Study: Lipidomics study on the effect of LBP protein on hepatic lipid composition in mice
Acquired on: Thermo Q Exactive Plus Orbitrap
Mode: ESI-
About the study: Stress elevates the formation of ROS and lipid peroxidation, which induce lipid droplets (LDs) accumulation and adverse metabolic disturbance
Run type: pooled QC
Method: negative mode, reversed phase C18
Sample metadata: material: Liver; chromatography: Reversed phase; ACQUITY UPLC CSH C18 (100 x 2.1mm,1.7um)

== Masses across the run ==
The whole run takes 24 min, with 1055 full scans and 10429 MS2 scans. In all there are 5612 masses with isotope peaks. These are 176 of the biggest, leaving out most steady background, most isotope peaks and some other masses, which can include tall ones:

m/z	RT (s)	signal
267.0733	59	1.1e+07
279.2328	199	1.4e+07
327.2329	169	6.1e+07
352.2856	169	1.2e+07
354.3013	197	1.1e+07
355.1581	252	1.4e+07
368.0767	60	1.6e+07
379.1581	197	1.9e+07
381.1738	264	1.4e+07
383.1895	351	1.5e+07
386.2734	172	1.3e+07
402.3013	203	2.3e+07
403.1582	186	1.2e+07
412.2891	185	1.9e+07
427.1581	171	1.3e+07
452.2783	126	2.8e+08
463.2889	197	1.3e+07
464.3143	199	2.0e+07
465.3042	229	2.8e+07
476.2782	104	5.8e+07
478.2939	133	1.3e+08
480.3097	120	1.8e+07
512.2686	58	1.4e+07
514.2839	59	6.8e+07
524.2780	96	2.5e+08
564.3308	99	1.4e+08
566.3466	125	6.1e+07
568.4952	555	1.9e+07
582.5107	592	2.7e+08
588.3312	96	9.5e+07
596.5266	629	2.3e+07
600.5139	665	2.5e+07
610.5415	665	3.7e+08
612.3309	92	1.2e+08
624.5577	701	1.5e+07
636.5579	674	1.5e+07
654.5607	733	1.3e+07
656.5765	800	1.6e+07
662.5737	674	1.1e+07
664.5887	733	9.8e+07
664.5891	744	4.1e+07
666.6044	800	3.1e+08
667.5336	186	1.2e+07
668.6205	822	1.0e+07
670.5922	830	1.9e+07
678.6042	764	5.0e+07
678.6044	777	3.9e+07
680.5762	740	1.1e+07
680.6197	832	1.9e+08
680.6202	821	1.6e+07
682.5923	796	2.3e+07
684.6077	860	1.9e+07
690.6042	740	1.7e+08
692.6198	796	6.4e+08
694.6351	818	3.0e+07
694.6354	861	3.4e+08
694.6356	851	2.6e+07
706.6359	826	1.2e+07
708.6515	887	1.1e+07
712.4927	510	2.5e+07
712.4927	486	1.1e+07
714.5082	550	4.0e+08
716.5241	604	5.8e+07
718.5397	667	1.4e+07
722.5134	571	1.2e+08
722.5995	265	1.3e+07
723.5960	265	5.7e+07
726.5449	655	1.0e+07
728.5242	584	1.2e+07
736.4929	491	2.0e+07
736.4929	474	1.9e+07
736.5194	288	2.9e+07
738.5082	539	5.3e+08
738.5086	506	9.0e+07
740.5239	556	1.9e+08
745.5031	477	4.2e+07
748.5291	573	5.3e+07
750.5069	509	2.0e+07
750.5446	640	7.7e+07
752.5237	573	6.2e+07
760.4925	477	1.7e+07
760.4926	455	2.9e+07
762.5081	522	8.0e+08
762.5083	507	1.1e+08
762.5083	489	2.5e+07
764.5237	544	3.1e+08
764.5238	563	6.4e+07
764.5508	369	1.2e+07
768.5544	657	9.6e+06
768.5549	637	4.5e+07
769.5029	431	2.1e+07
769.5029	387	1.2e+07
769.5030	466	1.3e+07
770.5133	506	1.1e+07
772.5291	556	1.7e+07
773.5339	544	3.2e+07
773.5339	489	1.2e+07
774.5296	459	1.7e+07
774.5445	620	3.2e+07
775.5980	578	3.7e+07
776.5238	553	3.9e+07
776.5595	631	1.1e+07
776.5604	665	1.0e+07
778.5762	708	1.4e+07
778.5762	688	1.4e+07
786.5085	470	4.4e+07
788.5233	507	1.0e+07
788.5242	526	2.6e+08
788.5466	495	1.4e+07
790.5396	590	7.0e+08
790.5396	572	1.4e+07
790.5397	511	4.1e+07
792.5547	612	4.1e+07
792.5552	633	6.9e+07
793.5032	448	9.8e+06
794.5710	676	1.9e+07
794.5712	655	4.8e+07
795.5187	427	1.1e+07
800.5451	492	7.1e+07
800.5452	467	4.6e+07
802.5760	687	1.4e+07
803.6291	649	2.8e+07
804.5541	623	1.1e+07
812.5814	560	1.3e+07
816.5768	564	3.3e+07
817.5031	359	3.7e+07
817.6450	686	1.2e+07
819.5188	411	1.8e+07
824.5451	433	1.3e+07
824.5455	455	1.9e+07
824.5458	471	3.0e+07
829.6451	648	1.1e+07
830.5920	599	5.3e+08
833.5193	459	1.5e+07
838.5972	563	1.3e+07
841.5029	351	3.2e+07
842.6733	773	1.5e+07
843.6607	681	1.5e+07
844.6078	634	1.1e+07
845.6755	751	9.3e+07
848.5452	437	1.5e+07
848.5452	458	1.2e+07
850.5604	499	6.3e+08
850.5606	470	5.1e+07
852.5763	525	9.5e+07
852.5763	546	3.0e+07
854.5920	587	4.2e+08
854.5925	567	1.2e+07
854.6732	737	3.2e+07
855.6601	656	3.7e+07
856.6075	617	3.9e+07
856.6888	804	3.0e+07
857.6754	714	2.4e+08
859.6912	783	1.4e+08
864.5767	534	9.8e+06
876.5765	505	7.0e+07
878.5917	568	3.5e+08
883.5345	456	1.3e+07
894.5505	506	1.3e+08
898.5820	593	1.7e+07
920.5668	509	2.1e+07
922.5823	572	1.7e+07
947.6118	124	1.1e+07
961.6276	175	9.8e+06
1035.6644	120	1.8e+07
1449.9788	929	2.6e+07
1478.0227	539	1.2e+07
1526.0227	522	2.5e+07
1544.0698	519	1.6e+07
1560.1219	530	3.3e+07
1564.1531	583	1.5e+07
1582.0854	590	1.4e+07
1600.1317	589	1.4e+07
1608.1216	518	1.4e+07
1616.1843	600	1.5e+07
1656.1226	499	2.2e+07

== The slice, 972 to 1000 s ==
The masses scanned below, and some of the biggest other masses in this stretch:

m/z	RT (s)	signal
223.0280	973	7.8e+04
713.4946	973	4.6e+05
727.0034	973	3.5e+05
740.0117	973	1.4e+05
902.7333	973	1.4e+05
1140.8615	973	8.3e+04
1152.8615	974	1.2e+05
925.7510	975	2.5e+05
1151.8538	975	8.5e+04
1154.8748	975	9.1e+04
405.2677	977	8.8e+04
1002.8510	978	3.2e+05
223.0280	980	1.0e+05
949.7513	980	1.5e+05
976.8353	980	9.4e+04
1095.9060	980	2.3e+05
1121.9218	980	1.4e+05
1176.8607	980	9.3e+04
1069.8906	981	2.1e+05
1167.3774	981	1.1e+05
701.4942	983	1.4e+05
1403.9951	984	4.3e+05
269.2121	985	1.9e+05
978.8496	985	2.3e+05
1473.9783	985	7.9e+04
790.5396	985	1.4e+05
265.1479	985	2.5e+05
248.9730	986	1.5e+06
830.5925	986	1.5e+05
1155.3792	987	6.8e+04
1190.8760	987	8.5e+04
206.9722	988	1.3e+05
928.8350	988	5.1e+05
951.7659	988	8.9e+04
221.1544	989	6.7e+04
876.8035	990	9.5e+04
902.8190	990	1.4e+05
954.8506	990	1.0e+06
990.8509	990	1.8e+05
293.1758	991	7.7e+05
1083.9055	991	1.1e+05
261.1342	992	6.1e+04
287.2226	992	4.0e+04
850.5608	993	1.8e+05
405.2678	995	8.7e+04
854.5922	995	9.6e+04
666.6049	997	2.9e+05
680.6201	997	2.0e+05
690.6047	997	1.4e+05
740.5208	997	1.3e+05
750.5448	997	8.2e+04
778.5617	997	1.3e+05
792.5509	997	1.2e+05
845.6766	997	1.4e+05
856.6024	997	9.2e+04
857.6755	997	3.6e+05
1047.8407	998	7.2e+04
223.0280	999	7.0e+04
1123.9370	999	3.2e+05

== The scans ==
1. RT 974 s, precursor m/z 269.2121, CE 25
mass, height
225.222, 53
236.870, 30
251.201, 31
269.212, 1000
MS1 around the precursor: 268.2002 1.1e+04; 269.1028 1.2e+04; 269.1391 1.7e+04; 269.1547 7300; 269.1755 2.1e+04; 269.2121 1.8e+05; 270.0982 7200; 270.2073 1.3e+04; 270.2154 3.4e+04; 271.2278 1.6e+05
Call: The ion is C16H29O3-.
Fragment ions: m/z 225.222 C15H29O- (CO2 lost); m/z 251.201 C16H27O2- (H2O lost); m/z 269.212 C16H29O3- precursor

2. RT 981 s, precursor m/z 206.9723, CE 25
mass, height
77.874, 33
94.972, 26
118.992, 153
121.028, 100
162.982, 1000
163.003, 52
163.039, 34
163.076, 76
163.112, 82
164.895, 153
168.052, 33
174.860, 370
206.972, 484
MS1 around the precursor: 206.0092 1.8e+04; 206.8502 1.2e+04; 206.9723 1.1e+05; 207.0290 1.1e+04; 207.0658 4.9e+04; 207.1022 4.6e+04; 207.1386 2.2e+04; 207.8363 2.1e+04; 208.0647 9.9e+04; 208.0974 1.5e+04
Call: Likely inorganic or metal-containing ion. This scan alone may not settle the call. The spectrum may be mixed.

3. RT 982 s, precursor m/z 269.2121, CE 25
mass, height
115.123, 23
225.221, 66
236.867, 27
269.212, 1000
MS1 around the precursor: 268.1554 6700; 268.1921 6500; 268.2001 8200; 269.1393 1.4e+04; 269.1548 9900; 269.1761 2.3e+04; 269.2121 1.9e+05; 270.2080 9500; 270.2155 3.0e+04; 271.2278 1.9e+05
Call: The ion is C16H29O3-.
Fragment ions: m/z 225.221 C15H29O- (CO2 lost); m/z 269.212 C16H29O3- precursor

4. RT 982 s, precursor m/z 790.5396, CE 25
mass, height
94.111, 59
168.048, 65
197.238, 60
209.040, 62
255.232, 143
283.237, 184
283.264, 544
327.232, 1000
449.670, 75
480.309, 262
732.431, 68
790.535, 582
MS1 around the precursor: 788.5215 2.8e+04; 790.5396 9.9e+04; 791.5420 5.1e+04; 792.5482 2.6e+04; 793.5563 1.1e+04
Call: Ion C45H77NO8P-, likely [M-H]- of C45H78NO8P; structure open. Class: Glycerophospholipids.
Fragment ions: m/z 255.232 C16H31O2-; m/z 283.264 C18H35O2-; m/z 327.232 C22H31O2-; m/z 480.309 C23H47NO7P-; m/z 790.535 C45H77NO8P- precursor

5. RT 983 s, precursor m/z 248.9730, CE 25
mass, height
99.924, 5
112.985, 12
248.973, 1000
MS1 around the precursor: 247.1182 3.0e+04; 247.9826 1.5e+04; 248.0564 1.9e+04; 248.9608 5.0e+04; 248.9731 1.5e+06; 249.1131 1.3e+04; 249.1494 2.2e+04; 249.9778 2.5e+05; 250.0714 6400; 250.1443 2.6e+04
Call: Likely inorganic or metal-containing ion. This scan alone may not settle the call.

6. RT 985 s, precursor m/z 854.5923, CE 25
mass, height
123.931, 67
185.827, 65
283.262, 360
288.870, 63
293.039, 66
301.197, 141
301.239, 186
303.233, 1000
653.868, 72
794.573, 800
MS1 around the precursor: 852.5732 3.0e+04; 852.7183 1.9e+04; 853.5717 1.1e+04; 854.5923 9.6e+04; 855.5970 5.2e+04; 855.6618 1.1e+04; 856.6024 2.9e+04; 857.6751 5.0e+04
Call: Level 3: PC 18:0_20:4 | C46H84NO8P | [M+HCOO]-.
Fragment ions: m/z 301.197 C23H25-; m/z 301.239 C17H33O4-; m/z 303.233 C20H31O2-

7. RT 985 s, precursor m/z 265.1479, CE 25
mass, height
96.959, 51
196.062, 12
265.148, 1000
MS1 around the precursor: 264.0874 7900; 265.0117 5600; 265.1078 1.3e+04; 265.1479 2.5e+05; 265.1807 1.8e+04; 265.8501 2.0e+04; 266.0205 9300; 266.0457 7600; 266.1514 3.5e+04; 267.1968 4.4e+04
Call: Tentative composition C12H25O4S-. This scan alone may not settle the call.

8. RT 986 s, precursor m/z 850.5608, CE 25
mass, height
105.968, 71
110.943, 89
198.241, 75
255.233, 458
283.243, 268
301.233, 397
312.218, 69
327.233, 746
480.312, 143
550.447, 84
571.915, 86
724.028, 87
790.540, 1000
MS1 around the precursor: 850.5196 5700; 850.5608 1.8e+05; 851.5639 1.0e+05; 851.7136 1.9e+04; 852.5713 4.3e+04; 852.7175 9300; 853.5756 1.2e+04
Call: PC 16:0_22:6, C46H80NO8P, [M+HCOO]-; phosphatidylcholine by its class-specific fragments.
Fragment ions: m/z 255.233 C16H31O2-; m/z 283.243 C21H31-; m/z 312.218 C17H30NO4-; m/z 327.233 C22H31O2-; m/z 480.312 C30H42NO4-; m/z 550.447 C33H60NO5-; m/z 790.540 C45H77NO8P- (C2H4O2 lost)

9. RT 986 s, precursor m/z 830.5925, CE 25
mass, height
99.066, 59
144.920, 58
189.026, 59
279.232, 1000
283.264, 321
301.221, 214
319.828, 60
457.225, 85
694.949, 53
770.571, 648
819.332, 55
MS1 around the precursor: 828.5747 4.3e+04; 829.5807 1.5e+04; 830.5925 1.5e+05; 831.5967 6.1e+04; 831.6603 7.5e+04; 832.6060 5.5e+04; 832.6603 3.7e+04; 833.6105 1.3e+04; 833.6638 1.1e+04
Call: phosphatidylcholine; PC 18:0_18:2; C44H84NO8P; [M+HCOO]-.
Fragment ions: m/z 279.232 C18H31O2-; m/z 283.264 C18H35O2-; m/z 770.571 C43H81NO8P- (C2H4O2 lost)

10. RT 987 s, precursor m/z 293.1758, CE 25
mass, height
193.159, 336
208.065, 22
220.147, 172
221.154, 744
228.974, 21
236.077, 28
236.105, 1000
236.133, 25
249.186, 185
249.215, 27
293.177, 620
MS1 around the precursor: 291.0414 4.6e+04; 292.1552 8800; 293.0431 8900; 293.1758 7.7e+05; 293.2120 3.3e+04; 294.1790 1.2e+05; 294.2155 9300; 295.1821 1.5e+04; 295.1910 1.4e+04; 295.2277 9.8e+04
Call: Level 4: C17H25O4-.
Fragment ions: m/z 193.159 C13H21O-; m/z 220.147 C14H20O2-•; m/z 221.154 C14H21O2- (C3H4O2 lost); m/z 236.105 C13H16O4-•; m/z 249.186 C16H25O2- (CO2 lost); m/z 293.177 C17H25O4- precursor

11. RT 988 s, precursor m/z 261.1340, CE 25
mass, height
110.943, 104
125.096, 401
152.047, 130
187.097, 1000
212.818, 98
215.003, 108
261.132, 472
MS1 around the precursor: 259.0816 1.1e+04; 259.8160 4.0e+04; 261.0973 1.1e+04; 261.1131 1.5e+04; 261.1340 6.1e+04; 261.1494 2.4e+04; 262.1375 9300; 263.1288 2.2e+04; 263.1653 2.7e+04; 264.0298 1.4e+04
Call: Tentative composition C12H21O6-.
Fragment ions: m/z 187.097 C9H15O4- (C3H6O2 lost); m/z 261.132 C12H21O6- precursor

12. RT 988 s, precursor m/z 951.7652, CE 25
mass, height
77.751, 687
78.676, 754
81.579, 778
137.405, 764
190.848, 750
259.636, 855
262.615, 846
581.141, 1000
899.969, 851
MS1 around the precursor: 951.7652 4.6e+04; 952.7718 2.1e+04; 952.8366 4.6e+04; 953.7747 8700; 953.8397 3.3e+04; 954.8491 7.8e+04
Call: Tentative composition C60H103O8-. This scan alone may not settle the call. Much of the strong signal is not assigned to this ion.

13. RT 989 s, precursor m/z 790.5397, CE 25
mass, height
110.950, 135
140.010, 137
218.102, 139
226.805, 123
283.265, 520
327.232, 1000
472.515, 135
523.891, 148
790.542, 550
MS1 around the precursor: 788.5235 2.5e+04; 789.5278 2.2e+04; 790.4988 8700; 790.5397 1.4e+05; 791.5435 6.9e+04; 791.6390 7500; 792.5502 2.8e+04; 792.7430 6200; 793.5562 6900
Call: Ion C45H77NO8P-, likely [M-H]- of C45H78NO8P; structure open. Class: Glycerophospholipids.
Fragment ions: m/z 283.265 C18H35O2-; m/z 327.232 C22H31O2-; m/z 790.542 C45H77NO8P- precursor

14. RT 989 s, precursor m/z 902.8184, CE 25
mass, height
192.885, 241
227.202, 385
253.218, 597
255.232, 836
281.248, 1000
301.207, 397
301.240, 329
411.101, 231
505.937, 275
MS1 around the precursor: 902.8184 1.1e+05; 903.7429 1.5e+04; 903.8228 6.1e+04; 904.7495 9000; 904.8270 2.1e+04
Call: Tentative composition C57H108NO6-. This scan alone may not settle the call.
Fragment ions: m/z 227.202 C14H27O2-; m/z 255.232 C16H31O2-; m/z 281.248 C18H33O2-; m/z 301.240 C20H31NO-•

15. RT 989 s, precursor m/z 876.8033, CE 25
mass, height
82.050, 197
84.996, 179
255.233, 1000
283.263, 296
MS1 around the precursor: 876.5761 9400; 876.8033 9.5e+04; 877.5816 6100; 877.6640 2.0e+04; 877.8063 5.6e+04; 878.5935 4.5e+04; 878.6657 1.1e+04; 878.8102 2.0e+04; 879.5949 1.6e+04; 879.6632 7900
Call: The ion is C55H106NO6-. Class: Fatty Acyls.
Fragment ions: m/z 255.233 C16H31O2-

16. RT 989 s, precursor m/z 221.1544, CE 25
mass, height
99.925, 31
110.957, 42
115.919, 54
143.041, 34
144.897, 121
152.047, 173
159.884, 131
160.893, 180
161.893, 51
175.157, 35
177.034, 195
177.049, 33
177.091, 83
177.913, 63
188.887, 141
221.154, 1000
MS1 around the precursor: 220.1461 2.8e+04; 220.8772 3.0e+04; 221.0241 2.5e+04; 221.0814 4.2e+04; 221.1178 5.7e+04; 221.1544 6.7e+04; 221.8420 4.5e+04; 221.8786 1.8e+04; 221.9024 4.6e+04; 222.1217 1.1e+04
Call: Tentative composition C14H21O2-. Possibly formed in the source. The spectrum may be mixed.

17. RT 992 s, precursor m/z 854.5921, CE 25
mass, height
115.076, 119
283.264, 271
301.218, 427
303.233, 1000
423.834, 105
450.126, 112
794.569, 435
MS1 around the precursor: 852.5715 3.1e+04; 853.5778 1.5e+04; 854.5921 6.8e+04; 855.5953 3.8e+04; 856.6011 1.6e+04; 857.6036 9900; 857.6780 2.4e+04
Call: The fragments point to phosphatidylcholine: PC 18:0_20:4, C46H84NO8P, [M+HCOO]-.
Fragment ions: m/z 115.076 C6H11O2-; m/z 283.264 C18H35O2-; m/z 303.233 C20H31O2-; m/z 794.569 C45H81NO8P- (C2H4O2 lost)

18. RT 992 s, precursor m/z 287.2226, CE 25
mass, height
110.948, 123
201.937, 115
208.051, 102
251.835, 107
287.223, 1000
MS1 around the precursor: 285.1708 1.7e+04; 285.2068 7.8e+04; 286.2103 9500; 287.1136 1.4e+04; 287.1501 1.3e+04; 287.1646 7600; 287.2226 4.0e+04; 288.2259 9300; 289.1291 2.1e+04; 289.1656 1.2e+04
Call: Tentative composition C16H31O4-.

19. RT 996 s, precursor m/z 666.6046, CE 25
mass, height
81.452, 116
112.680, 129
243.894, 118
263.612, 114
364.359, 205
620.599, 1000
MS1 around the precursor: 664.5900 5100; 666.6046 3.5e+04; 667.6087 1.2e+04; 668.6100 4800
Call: The ion is C41H80NO5-. Class: Sphingolipids.
Fragment ions: m/z 364.359 C24H46NO-; m/z 620.599 C40H78NO3- (CH2O2 lost)

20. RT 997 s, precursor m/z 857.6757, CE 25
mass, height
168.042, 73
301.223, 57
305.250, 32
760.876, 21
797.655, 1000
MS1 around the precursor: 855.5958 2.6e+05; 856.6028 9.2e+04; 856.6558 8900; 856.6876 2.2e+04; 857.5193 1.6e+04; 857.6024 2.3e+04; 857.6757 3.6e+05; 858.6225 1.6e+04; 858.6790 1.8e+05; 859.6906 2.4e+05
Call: Lipid: SM 42:2;O2 (C47H93N2O6P, [M+HCOO]-).
Fragment ions: m/z 168.042 C4H11NO4P-; m/z 797.655 C46H90N2O6P- (C2H4O2 lost)

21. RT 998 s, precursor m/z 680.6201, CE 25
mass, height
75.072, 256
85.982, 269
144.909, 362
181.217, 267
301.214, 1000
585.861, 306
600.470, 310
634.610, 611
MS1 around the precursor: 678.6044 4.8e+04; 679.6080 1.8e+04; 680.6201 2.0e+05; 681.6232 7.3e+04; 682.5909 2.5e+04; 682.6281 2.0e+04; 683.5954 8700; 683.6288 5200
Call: Tentative composition C42H82NO5-. Much of the strong signal is not assigned to this ion.

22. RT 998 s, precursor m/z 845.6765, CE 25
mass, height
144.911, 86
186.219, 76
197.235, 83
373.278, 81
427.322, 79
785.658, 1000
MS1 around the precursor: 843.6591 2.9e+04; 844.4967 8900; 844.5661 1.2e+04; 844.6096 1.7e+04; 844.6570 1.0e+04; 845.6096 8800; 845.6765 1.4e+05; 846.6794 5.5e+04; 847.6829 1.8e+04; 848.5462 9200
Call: Tentative composition C47H94N2O8P-.

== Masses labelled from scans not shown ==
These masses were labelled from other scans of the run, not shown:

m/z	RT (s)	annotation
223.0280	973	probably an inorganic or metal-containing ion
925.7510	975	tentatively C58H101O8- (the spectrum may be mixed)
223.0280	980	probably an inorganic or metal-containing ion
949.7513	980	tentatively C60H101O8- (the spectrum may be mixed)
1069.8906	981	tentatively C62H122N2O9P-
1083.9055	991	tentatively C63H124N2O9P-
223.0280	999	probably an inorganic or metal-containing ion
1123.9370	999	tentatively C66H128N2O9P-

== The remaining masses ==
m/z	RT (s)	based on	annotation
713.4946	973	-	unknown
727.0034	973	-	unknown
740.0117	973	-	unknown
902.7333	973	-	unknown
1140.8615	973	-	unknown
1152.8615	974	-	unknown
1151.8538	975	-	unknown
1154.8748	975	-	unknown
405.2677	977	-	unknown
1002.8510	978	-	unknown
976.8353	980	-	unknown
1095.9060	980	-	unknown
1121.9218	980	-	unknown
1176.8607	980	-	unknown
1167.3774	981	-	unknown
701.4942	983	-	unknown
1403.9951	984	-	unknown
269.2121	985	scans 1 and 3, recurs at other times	C16H29O3- (perhaps background, or a peak's tail)
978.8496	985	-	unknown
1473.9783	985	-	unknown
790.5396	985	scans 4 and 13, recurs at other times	probably C45H78NO8P [M-H]- (perhaps background, or a peak's tail)
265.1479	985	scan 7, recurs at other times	tentatively C12H25O4S- (perhaps background, or a peak's tail)
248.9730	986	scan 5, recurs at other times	probably an inorganic or metal-containing ion (perhaps background, or a peak's tail)
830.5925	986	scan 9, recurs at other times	PC 18:0_18:2, C44H84NO8P [M+HCOO]- (perhaps background, or a peak's tail)
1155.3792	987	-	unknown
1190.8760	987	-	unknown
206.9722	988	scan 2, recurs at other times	probably an inorganic or metal-containing ion (perhaps background, or a peak's tail)
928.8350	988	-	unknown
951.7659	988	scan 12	tentatively C60H103O8- (the spectrum may be mixed)
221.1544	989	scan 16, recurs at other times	tentatively C14H21O2- (the spectrum may be mixed) (perhaps background, or a peak's tail)
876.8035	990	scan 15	C55H106NO6-
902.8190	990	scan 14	tentatively C57H108NO6-
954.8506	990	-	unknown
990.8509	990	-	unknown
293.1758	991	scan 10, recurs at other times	C17H25O4- (perhaps background, or a peak's tail)
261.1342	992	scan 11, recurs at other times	tentatively C12H21O6- (perhaps background, or a peak's tail)
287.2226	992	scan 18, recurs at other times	tentatively C16H31O4- (perhaps background, or a peak's tail)
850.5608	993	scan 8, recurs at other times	PC 16:0_22:6, C46H80NO8P [M+HCOO]- (perhaps background, or a peak's tail)
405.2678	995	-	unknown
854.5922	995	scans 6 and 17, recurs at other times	PC 18:0_20:4, C46H84NO8P [M+HCOO]- (perhaps background, or a peak's tail)
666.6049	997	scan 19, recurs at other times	C41H80NO5- (perhaps background, or a peak's tail)
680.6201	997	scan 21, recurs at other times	tentatively C42H82NO5- (the spectrum may be mixed) (perhaps background, or a peak's tail)
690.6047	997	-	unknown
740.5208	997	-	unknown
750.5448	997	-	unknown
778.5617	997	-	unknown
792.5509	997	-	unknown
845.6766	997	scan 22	tentatively C47H94N2O8P-
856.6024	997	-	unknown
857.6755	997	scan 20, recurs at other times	SM 42:2;O2, C47H93N2O6P [M+HCOO]- (perhaps background, or a peak's tail)
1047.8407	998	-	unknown